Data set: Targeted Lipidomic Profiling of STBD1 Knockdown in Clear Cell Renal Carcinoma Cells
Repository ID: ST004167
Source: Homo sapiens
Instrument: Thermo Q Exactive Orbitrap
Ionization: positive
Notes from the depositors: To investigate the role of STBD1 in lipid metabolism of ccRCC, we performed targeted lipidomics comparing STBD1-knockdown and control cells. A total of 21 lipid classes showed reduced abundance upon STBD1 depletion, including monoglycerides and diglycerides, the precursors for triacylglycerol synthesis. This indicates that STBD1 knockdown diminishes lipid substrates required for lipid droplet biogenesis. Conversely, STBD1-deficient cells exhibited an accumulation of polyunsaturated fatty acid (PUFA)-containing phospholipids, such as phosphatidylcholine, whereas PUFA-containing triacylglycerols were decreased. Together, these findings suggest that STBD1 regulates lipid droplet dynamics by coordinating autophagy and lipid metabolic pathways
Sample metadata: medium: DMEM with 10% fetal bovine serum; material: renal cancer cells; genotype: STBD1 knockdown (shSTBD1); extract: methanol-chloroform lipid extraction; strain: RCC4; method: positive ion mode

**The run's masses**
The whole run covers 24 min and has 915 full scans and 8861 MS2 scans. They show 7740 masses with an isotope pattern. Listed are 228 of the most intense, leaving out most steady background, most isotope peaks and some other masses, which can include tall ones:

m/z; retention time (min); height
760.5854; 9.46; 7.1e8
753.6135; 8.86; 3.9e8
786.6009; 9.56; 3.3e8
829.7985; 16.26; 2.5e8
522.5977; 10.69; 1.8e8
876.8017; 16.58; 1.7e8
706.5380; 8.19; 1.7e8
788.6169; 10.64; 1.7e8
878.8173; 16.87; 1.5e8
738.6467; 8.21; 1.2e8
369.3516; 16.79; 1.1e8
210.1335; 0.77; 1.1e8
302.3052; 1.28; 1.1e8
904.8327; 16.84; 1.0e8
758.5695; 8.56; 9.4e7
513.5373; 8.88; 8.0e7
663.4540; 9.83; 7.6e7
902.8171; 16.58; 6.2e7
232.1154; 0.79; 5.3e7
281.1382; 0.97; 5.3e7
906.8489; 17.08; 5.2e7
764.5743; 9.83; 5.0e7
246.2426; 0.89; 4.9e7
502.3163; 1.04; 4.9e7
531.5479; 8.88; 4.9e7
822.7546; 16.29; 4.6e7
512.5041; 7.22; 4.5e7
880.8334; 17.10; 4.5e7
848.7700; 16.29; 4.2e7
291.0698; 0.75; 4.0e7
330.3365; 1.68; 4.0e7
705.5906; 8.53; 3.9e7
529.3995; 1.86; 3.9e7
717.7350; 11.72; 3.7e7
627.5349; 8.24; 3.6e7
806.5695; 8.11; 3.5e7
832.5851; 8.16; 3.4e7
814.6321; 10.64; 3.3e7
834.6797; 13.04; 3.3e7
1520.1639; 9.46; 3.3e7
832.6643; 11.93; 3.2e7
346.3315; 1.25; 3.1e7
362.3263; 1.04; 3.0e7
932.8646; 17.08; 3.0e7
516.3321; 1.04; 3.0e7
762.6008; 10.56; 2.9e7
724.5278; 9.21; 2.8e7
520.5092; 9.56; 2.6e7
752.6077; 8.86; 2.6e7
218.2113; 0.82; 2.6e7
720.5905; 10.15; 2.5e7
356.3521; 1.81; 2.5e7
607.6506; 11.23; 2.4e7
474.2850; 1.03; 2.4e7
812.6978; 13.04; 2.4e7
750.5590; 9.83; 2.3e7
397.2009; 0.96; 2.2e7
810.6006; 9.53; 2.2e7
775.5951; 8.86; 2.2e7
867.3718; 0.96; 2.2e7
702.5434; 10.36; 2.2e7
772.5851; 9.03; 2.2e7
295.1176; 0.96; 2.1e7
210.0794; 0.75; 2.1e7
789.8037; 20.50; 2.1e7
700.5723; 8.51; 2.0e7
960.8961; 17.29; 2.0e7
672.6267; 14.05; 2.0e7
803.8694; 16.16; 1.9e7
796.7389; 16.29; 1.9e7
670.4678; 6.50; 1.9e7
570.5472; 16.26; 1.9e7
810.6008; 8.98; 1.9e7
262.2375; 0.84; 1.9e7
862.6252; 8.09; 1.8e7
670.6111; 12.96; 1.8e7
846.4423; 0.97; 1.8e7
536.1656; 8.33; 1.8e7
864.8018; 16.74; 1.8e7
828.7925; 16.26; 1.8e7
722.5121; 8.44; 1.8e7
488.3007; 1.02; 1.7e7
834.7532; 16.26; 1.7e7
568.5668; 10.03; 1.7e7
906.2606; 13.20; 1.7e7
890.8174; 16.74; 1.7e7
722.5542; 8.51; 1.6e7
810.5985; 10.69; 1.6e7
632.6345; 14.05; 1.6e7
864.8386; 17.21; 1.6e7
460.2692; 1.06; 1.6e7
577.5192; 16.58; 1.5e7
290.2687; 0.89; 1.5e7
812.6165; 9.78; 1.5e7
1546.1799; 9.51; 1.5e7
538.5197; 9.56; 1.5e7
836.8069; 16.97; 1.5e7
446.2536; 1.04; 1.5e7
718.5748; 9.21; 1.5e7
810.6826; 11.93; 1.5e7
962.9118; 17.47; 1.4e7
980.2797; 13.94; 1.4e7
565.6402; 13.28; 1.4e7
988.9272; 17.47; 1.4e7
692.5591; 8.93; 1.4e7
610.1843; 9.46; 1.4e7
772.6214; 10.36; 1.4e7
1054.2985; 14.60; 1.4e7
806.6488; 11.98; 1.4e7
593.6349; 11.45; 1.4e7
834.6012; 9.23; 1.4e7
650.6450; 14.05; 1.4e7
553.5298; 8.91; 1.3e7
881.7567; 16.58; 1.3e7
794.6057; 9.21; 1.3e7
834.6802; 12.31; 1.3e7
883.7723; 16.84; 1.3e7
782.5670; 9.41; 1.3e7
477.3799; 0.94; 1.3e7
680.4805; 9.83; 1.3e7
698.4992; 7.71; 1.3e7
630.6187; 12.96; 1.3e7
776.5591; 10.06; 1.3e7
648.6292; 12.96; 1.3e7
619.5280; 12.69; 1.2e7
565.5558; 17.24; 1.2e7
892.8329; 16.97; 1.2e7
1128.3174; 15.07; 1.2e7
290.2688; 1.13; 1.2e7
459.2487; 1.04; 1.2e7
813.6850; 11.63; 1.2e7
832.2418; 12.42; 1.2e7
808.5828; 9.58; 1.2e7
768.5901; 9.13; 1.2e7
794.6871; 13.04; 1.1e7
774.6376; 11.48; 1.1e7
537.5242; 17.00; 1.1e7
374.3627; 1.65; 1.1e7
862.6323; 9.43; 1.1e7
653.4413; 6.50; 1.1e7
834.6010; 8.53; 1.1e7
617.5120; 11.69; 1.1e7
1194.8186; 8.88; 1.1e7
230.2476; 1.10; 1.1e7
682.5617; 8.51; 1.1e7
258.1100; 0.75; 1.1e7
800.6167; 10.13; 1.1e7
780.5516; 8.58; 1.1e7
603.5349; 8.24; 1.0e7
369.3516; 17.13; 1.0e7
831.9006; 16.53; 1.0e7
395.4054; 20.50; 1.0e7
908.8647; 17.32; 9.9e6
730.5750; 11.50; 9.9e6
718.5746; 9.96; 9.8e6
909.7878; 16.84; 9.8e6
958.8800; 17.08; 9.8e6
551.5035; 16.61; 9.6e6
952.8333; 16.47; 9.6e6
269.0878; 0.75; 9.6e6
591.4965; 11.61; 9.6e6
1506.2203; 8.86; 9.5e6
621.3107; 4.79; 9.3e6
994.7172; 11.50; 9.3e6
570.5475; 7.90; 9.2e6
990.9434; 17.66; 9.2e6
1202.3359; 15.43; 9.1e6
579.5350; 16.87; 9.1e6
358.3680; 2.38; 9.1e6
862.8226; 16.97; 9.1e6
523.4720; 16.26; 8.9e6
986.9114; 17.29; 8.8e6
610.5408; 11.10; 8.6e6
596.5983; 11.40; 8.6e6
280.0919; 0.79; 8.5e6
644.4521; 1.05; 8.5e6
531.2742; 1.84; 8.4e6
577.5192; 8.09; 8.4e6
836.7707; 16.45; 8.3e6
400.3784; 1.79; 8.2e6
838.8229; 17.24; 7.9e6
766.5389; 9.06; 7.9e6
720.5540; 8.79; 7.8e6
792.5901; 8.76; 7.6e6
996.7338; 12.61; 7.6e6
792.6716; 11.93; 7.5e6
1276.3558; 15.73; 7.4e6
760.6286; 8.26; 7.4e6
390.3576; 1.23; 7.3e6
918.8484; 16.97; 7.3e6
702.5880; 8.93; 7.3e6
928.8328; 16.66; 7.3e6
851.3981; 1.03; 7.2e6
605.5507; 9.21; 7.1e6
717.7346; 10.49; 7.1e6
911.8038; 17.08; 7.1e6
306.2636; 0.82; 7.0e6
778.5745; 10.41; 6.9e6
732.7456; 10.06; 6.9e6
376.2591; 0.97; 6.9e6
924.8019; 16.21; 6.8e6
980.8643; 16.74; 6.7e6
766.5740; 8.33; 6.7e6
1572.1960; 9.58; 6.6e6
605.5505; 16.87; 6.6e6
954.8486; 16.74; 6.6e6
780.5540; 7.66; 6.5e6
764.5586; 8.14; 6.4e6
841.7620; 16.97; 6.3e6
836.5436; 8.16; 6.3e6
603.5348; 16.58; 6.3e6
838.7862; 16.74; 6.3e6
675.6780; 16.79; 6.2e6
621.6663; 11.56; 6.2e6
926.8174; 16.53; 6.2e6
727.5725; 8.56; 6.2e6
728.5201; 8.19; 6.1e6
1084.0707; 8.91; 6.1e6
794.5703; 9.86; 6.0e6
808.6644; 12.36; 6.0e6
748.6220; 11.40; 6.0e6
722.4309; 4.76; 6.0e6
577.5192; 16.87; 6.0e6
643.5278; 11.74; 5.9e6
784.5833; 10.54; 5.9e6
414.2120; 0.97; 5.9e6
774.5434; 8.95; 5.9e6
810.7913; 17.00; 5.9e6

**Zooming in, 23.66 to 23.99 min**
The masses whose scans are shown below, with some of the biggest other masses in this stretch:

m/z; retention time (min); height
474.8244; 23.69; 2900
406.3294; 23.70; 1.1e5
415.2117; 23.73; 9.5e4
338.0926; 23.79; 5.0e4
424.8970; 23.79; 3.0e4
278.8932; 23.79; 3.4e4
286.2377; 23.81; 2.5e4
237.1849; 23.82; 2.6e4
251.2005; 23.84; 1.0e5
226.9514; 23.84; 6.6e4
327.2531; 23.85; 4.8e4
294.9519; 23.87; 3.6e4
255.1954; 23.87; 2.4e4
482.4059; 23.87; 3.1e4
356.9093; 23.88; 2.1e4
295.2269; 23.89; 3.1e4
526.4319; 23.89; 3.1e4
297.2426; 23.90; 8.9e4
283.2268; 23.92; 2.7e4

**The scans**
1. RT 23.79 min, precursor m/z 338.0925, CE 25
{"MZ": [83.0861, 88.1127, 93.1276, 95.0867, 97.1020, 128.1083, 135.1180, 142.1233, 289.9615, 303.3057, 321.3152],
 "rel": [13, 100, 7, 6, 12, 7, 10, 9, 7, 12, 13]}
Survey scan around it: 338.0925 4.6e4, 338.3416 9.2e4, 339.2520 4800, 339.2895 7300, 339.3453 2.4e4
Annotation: Fragments with one fitting formula: 142.1233 C8H16NO+, 135.1180 C10H15+, 97.1020 C7H13+, 88.1127 C5H14N+, 83.0861 C6H11+. The spectrum may be mixed.

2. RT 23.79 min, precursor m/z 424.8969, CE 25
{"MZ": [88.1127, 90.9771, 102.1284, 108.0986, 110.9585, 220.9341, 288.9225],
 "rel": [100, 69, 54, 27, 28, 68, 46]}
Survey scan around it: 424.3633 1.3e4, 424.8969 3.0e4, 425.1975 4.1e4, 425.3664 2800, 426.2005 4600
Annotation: Reads as inorganic or metal-containing ion. (p = 0.80) The spectrum may be mixed.

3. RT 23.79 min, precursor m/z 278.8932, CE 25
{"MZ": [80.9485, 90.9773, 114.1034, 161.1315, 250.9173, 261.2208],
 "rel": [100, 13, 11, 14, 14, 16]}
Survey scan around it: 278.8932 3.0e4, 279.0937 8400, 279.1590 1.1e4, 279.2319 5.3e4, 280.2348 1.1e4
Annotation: Reads as inorganic or metal-containing ion. (p = 0.80) The spectrum may be mixed.

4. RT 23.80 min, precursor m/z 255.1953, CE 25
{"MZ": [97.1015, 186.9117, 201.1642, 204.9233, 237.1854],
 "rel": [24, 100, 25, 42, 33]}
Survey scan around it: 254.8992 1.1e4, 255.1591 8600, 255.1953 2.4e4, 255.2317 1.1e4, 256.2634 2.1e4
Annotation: Tentative composition C15H27O3+. This ion alone may not settle the call. Much of the strong signal is not assigned to this ion. The spectrum may be mixed.

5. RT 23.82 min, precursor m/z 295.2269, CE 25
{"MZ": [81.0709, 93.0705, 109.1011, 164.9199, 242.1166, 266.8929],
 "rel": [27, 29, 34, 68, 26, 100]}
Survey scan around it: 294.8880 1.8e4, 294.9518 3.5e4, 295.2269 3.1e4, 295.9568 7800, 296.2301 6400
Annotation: Tentative composition C18H31O3+. This scan alone may not settle the call. Much of the strong signal is not assigned to this ion. The spectrum may be mixed.

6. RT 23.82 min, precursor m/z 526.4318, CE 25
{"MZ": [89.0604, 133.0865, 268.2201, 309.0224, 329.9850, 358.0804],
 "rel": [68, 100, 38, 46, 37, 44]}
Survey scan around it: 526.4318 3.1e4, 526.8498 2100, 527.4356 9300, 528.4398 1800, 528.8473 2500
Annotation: Tentative composition C27H60NO8+. This scan alone may not settle the call. (p = 0.77).
Fragment ions:
  268.2201 C20H28+•

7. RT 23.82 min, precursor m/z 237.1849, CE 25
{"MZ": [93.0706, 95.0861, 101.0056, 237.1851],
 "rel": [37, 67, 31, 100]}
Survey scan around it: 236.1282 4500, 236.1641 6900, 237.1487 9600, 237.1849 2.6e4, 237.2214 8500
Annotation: Composition C15H25O2+; not identified further. (p = 0.99).
Structure candidates for C15H24O2 [M+H]+, most likely first:
  Latia luciferin, CC(=COC=O)CCC1=C(C)CCCC1(C)C (12%)
  none of these (88%)
Fragment ions:
  93.0706 C7H9+
  95.0861 C7H11+
  237.1851 precursor

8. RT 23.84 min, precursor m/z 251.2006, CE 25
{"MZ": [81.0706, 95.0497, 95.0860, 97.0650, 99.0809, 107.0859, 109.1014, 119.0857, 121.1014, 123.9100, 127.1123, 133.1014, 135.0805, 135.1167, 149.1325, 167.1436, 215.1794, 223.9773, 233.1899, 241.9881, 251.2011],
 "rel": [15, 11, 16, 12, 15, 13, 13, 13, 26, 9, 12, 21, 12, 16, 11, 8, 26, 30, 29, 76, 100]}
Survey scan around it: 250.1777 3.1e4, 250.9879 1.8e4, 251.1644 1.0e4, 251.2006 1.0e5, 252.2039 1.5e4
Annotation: Composition C16H27O2+; not identified further. (p = 0.91).
Fragment ions:
  81.0706 C6H9+
  95.0497 C6H7O+
  95.0860 C7H11+
  97.0650 C6H9O+
  99.0809 C6H11O+
  107.0859 C8H11+
  109.1014 C8H13+
  119.0857 C9H11+
  121.1014 C9H13+
  127.1123 C8H15O+
  133.1014 C10H13+
  135.0805 C9H11O+
  135.1167 C10H15+
  149.1325 C11H17+
  167.1436 C11H19O+ (C5H8O lost)
  251.2011 precursor

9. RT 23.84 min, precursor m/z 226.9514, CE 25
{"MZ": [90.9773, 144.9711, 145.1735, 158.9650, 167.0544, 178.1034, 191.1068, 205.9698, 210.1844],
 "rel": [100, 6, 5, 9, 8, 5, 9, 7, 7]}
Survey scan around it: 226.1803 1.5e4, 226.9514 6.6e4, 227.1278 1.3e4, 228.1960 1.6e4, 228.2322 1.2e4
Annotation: Reads as salt cluster ion. (p = 0.97)

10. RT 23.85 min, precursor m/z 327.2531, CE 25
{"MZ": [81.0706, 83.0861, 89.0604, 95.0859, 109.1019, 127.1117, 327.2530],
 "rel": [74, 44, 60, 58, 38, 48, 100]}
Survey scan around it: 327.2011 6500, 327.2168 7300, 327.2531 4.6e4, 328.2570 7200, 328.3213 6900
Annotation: Composition C19H35O4+; not identified further. (p = 1.00).
Fragment ions:
  81.0706 C6H9+
  83.0861 C6H11+
  95.0859 C7H11+
  109.1019 C8H13+
  127.1117 C8H15O+
  327.2530 precursor

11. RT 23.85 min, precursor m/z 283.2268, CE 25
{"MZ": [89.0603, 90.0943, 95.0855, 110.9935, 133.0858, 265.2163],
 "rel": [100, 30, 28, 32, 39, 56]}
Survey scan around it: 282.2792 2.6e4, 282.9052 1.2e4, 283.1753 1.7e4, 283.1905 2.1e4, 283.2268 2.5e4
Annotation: Tentative composition C17H31O3+. (p = 0.82) The spectrum may be mixed.
Fragment ions:
  95.0855 C7H11+

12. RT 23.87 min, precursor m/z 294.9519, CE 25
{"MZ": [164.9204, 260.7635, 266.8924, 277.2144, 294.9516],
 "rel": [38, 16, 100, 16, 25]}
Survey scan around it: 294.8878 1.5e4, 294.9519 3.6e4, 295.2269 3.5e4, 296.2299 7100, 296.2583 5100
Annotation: Reads as inorganic or metal-containing ion. This scan alone may not settle the call. (p = 0.78) The spectrum may be mixed.

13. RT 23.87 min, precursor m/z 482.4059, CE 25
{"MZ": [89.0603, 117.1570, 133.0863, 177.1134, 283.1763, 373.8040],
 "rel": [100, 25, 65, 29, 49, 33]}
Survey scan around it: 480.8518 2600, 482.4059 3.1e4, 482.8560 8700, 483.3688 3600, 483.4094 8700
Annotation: C25H56NO7+; most likely C25H52O7 as [M+NH4]+. No structure assigned. (p = 0.91).
Structure candidates for C25H52O7 [M+NH4]+, most likely first:
  CCCCCCCCCCCCCOCCOCCOCCOCCOCCOCCO (28%)
  CCCCCCCCCCCC(C)OCCOCCOCCOCCOCCOCCO (in silico) (6%)
  none of these (66%)
Fragment ions:
  283.1763 C12H27O7+

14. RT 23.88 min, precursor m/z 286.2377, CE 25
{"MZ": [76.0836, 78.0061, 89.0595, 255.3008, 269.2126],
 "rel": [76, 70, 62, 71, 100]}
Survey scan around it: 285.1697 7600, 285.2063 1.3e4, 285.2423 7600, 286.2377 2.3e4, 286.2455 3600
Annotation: Composition C16H32NO3+; not identified further.

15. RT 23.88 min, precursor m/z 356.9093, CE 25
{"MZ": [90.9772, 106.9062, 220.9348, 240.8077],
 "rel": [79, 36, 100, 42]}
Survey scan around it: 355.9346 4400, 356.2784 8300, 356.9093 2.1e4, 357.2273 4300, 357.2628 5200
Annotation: Reads as inorganic or metal-containing ion. (p = 0.65)

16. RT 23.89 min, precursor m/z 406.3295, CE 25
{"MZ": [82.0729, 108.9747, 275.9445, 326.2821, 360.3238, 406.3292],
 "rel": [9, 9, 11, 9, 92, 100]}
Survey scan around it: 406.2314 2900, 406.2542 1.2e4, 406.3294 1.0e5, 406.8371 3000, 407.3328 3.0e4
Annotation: Tentative composition C23H45NNaO3+.

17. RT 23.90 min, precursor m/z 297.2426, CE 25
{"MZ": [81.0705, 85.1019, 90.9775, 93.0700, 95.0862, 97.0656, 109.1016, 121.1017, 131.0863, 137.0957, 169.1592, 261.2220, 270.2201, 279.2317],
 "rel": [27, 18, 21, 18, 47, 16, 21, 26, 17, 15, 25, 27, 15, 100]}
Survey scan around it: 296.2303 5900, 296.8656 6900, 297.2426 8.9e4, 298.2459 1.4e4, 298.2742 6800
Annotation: Composition C18H33O3+; not identified further. (p = 1.00).
Fragment ions:
  81.0705 C6H9+
  85.1019 C6H13+
  93.0700 C7H9+
  95.0862 C7H11+
  97.0656 C6H9O+
  109.1016 C8H13+
  121.1017 C9H13+
  131.0863 C10H11+
  169.1592 C11H21O+
  261.2220 C18H29O+ (2 H2O lost)

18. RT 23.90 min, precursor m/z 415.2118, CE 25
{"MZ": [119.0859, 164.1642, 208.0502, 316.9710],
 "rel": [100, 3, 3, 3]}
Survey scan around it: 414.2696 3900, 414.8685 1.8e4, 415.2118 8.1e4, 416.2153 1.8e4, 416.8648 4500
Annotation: Tentative composition C24H31O6+. (p = 0.77).
Fragment ions:
  119.0859 C9H11+

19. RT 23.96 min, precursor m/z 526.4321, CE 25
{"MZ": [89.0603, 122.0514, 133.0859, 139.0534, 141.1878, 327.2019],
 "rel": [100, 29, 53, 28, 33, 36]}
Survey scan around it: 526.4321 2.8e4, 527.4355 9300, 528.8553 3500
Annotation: C27H60NO8+; most likely C27H56O8 as [M+NH4]+. No structure assigned. (p = 0.94). Likely class: Organooxygen compounds.
Fragment ions:
  327.2019 C14H31O8+

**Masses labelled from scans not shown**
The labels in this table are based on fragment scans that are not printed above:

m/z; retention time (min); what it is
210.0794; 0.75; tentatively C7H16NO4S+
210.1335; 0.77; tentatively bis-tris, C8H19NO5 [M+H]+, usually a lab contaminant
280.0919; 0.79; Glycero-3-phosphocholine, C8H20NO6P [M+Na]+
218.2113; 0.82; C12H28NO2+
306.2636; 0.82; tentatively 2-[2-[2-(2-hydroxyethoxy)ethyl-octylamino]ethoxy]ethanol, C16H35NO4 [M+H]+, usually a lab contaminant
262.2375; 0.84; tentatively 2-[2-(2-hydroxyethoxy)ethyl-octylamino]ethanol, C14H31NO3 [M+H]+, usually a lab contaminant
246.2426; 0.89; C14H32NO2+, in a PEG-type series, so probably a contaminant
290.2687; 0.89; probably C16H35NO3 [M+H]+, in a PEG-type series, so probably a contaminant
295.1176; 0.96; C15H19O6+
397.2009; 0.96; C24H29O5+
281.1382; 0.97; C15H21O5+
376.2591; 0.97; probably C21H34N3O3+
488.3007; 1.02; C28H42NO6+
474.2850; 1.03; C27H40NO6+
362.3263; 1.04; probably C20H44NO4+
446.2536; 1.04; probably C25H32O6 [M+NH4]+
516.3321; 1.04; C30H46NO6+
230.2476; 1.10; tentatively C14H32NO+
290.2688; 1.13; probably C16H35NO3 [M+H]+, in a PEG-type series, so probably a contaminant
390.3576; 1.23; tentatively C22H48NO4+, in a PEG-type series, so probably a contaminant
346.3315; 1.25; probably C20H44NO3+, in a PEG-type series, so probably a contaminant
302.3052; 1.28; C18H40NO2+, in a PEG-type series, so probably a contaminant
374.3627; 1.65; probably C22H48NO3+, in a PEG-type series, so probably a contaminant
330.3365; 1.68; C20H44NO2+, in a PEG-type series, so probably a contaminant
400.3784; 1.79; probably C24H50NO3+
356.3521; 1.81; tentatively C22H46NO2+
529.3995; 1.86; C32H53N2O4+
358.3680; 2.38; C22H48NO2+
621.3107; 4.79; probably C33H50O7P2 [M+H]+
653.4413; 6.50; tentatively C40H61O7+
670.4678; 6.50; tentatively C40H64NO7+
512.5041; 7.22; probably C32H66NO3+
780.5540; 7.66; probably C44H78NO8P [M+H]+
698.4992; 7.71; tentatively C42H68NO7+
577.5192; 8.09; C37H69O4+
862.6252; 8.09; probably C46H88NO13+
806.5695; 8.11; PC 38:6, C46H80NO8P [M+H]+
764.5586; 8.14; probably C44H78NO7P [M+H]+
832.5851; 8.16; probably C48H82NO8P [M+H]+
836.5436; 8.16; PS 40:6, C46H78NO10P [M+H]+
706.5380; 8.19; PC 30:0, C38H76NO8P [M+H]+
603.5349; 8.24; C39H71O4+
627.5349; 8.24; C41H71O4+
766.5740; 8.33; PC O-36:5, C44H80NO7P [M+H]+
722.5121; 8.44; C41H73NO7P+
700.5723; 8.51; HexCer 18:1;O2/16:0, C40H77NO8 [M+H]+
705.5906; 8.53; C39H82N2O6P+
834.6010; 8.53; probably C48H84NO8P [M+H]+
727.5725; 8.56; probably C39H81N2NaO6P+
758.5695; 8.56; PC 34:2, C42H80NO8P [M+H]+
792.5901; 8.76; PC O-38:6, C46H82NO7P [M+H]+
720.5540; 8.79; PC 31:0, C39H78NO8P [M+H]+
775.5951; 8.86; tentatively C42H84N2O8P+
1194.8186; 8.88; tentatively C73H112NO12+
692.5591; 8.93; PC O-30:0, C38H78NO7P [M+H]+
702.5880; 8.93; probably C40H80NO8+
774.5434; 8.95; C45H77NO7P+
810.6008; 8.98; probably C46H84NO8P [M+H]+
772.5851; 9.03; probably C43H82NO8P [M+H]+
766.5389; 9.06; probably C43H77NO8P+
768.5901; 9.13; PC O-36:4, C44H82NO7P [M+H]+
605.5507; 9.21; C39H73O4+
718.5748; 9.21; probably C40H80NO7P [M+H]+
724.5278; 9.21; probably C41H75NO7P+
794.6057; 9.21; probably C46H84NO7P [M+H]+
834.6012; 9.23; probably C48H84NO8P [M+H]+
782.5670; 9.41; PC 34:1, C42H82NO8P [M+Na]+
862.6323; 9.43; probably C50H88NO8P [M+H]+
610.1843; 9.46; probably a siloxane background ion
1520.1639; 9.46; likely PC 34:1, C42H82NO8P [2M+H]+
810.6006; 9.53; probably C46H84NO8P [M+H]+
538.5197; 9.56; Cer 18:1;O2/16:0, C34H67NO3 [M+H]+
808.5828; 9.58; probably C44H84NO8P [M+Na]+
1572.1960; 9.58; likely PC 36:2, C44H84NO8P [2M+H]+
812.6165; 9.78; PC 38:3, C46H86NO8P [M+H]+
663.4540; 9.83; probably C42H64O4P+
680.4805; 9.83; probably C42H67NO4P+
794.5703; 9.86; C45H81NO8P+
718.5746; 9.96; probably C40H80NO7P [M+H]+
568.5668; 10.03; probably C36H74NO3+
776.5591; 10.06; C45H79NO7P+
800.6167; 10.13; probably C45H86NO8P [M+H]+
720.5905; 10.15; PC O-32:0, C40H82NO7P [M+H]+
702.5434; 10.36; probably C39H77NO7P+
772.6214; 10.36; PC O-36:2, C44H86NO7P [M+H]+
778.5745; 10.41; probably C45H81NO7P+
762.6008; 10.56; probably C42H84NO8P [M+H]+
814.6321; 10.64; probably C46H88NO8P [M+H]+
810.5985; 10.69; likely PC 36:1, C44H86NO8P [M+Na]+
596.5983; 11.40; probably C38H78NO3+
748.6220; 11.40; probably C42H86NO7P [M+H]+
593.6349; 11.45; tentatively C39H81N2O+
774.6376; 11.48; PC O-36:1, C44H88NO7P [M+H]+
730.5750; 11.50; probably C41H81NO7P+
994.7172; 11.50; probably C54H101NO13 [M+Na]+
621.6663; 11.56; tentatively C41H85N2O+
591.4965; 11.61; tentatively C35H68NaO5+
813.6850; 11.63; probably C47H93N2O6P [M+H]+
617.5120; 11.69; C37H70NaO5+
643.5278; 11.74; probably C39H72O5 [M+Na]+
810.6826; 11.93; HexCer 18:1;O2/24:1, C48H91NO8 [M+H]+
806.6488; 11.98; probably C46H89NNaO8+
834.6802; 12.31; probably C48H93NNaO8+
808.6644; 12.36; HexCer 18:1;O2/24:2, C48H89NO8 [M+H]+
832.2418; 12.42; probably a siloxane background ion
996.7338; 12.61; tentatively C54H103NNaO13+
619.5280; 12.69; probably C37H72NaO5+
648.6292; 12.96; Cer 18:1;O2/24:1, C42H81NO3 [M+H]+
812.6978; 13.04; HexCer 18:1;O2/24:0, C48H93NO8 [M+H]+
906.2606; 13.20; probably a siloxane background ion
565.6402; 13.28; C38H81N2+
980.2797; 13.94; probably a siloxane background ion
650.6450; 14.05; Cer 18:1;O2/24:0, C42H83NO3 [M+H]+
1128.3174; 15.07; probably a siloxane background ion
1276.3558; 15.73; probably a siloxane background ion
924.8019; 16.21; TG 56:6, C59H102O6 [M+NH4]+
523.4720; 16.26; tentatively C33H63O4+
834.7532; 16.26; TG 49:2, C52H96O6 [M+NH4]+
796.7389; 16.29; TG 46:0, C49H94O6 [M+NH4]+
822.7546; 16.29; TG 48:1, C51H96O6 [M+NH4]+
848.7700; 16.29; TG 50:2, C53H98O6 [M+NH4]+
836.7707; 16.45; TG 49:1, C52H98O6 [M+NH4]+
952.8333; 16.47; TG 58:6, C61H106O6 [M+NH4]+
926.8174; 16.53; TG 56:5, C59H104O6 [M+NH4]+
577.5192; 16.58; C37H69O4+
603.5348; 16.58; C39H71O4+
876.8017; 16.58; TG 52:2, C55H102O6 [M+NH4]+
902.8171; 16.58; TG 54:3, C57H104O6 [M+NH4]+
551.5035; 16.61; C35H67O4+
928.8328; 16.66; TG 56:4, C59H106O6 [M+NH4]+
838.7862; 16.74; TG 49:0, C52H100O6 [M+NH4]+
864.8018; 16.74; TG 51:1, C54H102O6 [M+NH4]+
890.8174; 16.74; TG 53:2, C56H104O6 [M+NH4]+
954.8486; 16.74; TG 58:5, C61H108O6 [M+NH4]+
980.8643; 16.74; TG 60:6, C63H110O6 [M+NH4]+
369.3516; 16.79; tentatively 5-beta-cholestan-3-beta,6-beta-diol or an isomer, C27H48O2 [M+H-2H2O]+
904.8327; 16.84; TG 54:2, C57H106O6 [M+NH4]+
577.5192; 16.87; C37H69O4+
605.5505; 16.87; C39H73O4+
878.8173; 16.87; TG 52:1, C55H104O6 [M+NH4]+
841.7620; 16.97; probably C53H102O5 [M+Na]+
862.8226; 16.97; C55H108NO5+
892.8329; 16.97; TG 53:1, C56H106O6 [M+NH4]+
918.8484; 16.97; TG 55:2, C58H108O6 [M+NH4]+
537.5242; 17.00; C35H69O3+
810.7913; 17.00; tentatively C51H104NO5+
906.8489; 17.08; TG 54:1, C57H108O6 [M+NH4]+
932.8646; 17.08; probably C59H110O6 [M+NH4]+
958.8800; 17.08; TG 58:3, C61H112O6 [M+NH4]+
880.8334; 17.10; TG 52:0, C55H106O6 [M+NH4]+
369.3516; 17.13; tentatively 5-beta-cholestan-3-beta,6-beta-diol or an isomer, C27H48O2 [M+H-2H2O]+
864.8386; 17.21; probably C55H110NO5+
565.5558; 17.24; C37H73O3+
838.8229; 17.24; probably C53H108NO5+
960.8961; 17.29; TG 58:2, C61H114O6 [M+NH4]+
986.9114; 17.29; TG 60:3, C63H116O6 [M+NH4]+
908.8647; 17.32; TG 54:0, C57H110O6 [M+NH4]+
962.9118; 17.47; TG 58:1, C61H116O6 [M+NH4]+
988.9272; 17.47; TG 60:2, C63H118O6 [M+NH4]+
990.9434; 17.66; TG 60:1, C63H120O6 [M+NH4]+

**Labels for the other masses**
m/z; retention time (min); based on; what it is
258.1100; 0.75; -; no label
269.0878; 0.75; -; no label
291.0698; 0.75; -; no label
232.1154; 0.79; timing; probably [M+Na]+ of the molecule that gives 210.1335 (tentatively bis-tris), usually a lab contaminant
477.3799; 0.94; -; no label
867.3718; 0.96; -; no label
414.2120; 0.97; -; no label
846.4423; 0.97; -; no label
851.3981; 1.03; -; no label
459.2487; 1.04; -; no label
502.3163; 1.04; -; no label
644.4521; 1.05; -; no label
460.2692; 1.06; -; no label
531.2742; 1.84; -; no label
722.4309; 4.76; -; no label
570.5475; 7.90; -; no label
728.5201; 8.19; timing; probably [M+Na]+ of the molecule that gives 706.5380 (PC 30:0)
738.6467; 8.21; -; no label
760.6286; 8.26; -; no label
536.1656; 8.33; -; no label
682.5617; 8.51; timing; probably [M+H-H2O]+ of the molecule that gives 700.5723 (HexCer 18:1;O2/16:0)
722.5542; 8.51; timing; probably [M+Na]+ of the molecule that gives 700.5723 (HexCer 18:1;O2/16:0)
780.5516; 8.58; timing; probably [M+Na]+ of the molecule that gives 758.5695 (PC 34:2)
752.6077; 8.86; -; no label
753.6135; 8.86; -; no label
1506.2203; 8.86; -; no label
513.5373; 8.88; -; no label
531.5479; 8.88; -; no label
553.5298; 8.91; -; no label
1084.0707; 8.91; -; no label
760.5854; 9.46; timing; probably [M+H]+ of the molecule that gives 782.5670 (PC 34:1)
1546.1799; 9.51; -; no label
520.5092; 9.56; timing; probably [M+H-H2O]+ of the molecule that gives 538.5197 (Cer 18:1;O2/16:0)
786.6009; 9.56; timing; probably [M+H]+ of the molecule that gives 1572.1960 (likely PC 36:2)
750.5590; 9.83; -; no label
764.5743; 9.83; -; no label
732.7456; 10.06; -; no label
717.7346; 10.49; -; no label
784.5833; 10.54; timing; probably [M+Na]+ of the molecule that gives 762.6008 (C42H84NO8P)
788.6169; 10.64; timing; probably [M+H]+ of the molecule that gives 810.5985 (likely PC 36:1)
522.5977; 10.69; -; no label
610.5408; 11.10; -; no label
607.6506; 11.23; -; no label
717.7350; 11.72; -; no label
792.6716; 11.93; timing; probably [M+H-H2O]+ of the molecule that gives 810.6826 (HexCer 18:1;O2/24:1)
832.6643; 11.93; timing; probably [M+Na]+ of the molecule that gives 810.6826 (HexCer 18:1;O2/24:1)
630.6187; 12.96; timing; probably [M+H-H2O]+ of the molecule that gives 648.6292 (Cer 18:1;O2/24:1)
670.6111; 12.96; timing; probably [M+Na]+ of the molecule that gives 648.6292 (Cer 18:1;O2/24:1)
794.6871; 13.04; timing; probably [M+H-H2O]+ of the molecule that gives 812.6978 (HexCer 18:1;O2/24:0)
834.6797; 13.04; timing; probably [M+Na]+ of the molecule that gives 812.6978 (HexCer 18:1;O2/24:0)
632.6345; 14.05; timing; probably [M+H-H2O]+ of the molecule that gives 650.6450 (Cer 18:1;O2/24:0)
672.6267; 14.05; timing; probably [M+Na]+ of the molecule that gives 650.6450 (Cer 18:1;O2/24:0)
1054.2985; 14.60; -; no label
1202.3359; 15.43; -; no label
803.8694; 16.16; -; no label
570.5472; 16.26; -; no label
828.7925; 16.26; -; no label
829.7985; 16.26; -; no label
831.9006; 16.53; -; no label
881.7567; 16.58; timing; probably [M+Na]+ of the molecule that gives 876.8017 (TG 52:2)
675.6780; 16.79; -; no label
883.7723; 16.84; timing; probably [M+Na]+ of the molecule that gives 878.8173 (TG 52:1)
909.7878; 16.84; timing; probably [M+Na]+ of the molecule that gives 904.8327 (TG 54:2)
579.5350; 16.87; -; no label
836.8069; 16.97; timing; probably [M+NH4]+ of the molecule that gives 841.7620 (C53H102O5)
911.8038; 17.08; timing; probably [M+Na]+ of the molecule that gives 906.8489 (TG 54:1)
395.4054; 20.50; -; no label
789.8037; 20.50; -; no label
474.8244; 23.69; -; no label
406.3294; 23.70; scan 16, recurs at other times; tentatively C23H45NNaO3+ (perhaps background, or a peak's tail)
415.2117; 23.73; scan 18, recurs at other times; tentatively C24H31O6+ (perhaps background, or a peak's tail)
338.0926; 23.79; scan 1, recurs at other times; no label (perhaps background, or a peak's tail)
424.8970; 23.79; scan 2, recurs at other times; probably an inorganic or metal-containing ion (perhaps background, or a peak's tail)
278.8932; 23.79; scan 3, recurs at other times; probably an inorganic or metal-containing ion (perhaps background, or a peak's tail)
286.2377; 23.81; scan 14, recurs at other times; probably C16H32NO3+ (perhaps background, or a peak's tail)
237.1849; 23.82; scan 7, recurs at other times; C15H25O2+ (perhaps background, or a peak's tail)
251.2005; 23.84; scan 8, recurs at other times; C16H27O2+ (perhaps background, or a peak's tail)
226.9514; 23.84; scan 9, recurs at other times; probably a salt cluster ion (perhaps background, or a peak's tail)
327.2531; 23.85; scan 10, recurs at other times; C19H35O4+ (perhaps background, or a peak's tail)
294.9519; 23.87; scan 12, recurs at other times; probably an inorganic or metal-containing ion (perhaps background, or a peak's tail)
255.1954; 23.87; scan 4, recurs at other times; tentatively C15H27O3+ (the spectrum may be mixed) (perhaps background, or a peak's tail)
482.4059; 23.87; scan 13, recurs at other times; probably C25H52O7 [M+NH4]+ (perhaps background, or a peak's tail)
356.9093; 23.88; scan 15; probably an inorganic or metal-containing ion
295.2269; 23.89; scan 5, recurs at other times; tentatively C18H31O3+ (the spectrum may be mixed) (perhaps background, or a peak's tail)
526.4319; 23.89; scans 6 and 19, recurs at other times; probably C27H56O8 [M+NH4]+ (perhaps background, or a peak's tail)
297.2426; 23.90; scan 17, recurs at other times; C18H33O3+ (perhaps background, or a peak's tail)
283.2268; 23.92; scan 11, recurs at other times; tentatively C17H31O3+ (the spectrum may be mixed) (perhaps background, or a peak's tail)

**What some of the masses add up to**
- At 0.77 min, 2 masses probably come from one molecule, tentatively bis-tris (C8H19NO5), usually a lab contaminant: 210.1335 [M+H]+ and 232.1154 [M+Na]+.
- At 8.19 min, 2 masses probably come from one molecule, PC 30:0 (C38H76NO8P): 706.5380 [M+H]+ and 728.5201 [M+Na]+.
- At 8.51 min, 3 masses probably come from one molecule, HexCer 18:1;O2/16:0 (C40H77NO8): 700.5723 [M+H]+, 722.5542 [M+Na]+ and 682.5617 [M+H-H2O]+.
- At 8.56 min, 2 masses probably come from one molecule, PC 34:2 (C42H80NO8P): 758.5695 [M+H]+ and 780.5516 [M+Na]+.
- At 9.41 min, 2 masses probably come from one molecule, PC 34:1 (C42H82NO8P): 782.5670 [M+Na]+ and 760.5854 [M+H]+.
- At 9.56 min, 2 masses probably come from one molecule, Cer 18:1;O2/16:0 (C34H67NO3): 538.5197 [M+H]+ and 520.5092 [M+H-H2O]+.
- At 9.58 min, 2 masses probably come from one molecule, likely PC 36:2 (C44H84NO8P): 1572.1960 [2M+H]+ and 786.6009 [M+H]+.
- At 10.56 min, 2 masses probably come from one molecule, C42H84NO8P: 762.6008 [M+H]+ and 784.5833 [M+Na]+.
- At 10.69 min, 2 masses probably come from one molecule, likely PC 36:1 (C44H86NO8P): 810.5985 [M+Na]+ and 788.6169 [M+H]+.
- At 11.93 min, 3 masses probably come from one molecule, HexCer 18:1;O2/24:1 (C48H91NO8): 810.6826 [M+H]+, 832.6643 [M+Na]+ and 792.6716 [M+H-H2O]+.
- At 12.96 min, 3 masses probably come from one molecule, Cer 18:1;O2/24:1 (C42H81NO3): 648.6292 [M+H]+, 670.6111 [M+Na]+ and 630.6187 [M+H-H2O]+.
- At 13.04 min, 3 masses probably come from one molecule, HexCer 18:1;O2/24:0 (C48H93NO8): 812.6978 [M+H]+, 834.6797 [M+Na]+ and 794.6871 [M+H-H2O]+.
- At 14.05 min, 3 masses probably come from one molecule, Cer 18:1;O2/24:0 (C42H83NO3): 650.6450 [M+H]+, 672.6267 [M+Na]+ and 632.6345 [M+H-H2O]+.
- At 16.58 min, 2 masses probably come from one molecule, TG 52:2 (C55H102O6): 876.8017 [M+NH4]+ and 881.7567 [M+Na]+.
- At 16.84 min, 2 masses probably come from one molecule, TG 54:2 (C57H106O6): 904.8327 [M+NH4]+ and 909.7878 [M+Na]+.
- At 16.87 min, 2 masses probably come from one molecule, TG 52:1 (C55H104O6): 878.8173 [M+NH4]+ and 883.7723 [M+Na]+.
- At 16.97 min, 2 masses probably come from one molecule, C53H102O5: 841.7620 [M+Na]+ and 836.8069 [M+NH4]+.
- At 17.08 min, 2 masses probably come from one molecule, TG 54:1 (C57H108O6): 906.8489 [M+NH4]+ and 911.8038 [M+Na]+.